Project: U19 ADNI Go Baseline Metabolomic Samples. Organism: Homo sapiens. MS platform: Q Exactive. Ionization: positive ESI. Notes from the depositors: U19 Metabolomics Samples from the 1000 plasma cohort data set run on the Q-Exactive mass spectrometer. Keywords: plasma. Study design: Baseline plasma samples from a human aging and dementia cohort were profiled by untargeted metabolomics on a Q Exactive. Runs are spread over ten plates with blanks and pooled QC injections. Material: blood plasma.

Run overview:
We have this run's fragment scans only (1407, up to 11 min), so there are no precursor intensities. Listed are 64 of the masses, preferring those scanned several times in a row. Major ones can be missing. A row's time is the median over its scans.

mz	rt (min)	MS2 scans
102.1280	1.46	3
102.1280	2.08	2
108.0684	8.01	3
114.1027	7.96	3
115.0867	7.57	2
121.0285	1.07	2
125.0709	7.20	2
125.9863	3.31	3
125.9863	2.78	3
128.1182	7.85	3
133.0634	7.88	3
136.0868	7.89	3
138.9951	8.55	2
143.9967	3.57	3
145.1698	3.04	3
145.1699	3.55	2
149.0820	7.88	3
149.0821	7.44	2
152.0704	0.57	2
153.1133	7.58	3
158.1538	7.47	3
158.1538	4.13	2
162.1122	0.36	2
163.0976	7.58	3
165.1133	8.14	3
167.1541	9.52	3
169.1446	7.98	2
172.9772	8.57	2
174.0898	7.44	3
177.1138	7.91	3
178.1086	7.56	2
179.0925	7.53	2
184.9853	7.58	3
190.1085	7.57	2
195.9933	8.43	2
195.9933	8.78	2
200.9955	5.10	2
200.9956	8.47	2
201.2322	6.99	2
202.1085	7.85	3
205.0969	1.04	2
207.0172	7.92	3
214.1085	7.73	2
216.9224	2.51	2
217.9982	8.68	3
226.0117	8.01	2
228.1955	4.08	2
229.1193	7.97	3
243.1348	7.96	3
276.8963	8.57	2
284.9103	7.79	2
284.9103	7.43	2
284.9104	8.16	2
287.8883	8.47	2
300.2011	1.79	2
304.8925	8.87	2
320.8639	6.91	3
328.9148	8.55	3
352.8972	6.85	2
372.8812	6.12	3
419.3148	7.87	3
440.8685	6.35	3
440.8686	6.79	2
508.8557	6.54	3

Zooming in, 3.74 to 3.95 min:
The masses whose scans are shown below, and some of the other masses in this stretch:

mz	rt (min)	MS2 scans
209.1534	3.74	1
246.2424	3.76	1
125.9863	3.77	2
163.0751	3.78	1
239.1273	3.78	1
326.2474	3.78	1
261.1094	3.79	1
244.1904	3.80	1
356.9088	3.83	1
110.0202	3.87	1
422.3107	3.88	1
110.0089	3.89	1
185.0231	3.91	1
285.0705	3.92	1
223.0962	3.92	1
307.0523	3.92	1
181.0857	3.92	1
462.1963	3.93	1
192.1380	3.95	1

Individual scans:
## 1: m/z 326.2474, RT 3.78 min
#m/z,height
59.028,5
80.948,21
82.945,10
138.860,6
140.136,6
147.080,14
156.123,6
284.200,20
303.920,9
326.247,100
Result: Neutral losses: C3H6 to 284.200. Best ion formula, uncertain: C22H32NO+.

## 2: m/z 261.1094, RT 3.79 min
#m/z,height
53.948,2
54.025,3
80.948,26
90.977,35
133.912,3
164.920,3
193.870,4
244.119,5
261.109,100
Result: Composition C13H18NaO4+; not identified further. Another ion of the same compound would help confirm this.

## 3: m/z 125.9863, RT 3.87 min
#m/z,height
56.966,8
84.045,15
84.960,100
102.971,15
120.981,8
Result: Likely calcium adduct ion: CaC3H4NO2+. (p = 0.65)

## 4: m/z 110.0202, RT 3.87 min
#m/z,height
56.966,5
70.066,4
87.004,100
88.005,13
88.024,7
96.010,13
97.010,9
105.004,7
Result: Reads as inorganic or metal-containing ion. A better scan would help confirm this. (p = 0.89)

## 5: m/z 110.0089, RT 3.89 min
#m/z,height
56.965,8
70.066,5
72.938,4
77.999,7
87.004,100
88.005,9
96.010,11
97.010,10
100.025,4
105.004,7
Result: Likely magnesium adduct ion: MgC3H4NO2+. (p = 0.94)

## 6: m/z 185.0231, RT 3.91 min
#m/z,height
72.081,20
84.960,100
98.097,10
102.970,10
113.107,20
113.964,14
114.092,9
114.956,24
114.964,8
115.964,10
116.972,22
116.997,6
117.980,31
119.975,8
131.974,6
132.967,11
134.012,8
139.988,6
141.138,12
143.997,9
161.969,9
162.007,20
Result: Reads as inorganic or metal-containing ion. (p = 0.80)

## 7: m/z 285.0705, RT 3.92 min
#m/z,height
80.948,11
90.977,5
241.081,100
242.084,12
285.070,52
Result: Reads as inorganic or metal-containing ion. A better scan would help confirm this. (p = 0.78)

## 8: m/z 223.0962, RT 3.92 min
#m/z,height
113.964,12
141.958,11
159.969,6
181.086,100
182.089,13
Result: Neutral losses: C2H2O to 181.086. C12H15O4+; most likely C12H14O4 as [M+H]+. No structure assigned. (p = 0.87).
Candidates, with the chance of each: CMPF, CCCc1oc(CCC(=O)O)c(C(=O)O)c1C as [M+H-H2O]+ 0.10; (5-hydroxy-4-methoxy-2-prop-1-enylphenyl) acetate, CC=Cc1cc(OC)c(O)cc1OC(C)=O as [M+H]+ 0.05; 6-hydroxy-7-methoxy-4,4-dimethyl-3H-chromen-2-one, COc1cc2c(cc1O)C(C)(C)CC(=O)O2 as [M+H]+ 0.03; 5,7-dimethoxy-4-methyl-3,4-dihydrochromen-2-one, COc1cc(OC)c2c(c1)OC(=O)CC2C as [M+H]+ 0.03; other 0.79

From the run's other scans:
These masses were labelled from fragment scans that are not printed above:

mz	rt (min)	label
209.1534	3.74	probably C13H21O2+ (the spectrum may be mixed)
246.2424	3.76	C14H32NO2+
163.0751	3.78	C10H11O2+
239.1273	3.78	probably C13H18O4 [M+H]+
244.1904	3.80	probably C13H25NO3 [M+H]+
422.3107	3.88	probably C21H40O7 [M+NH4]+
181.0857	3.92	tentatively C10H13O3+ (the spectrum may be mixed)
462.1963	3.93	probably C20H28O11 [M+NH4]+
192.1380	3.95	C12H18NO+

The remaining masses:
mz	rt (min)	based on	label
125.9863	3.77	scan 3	probably a calcium adduct ion
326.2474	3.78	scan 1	tentatively C22H32NO+
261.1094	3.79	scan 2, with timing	probably [M+Na]+ of the molecule that gives 239.1273 (C13H18O4)
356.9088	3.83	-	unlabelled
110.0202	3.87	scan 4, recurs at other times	probably an inorganic or metal-containing ion (perhaps background, or a peak's tail)
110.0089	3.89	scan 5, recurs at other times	probably a magnesium adduct ion (perhaps background, or a peak's tail)
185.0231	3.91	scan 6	probably an inorganic or metal-containing ion
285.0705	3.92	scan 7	probably an inorganic or metal-containing ion
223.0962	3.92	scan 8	probably C12H14O4 [M+H]+
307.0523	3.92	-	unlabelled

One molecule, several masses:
- At 3.78 min, 2 masses probably come from one molecule, C13H18O4: 239.1273 [M+H]+ and 261.1094 [M+Na]+.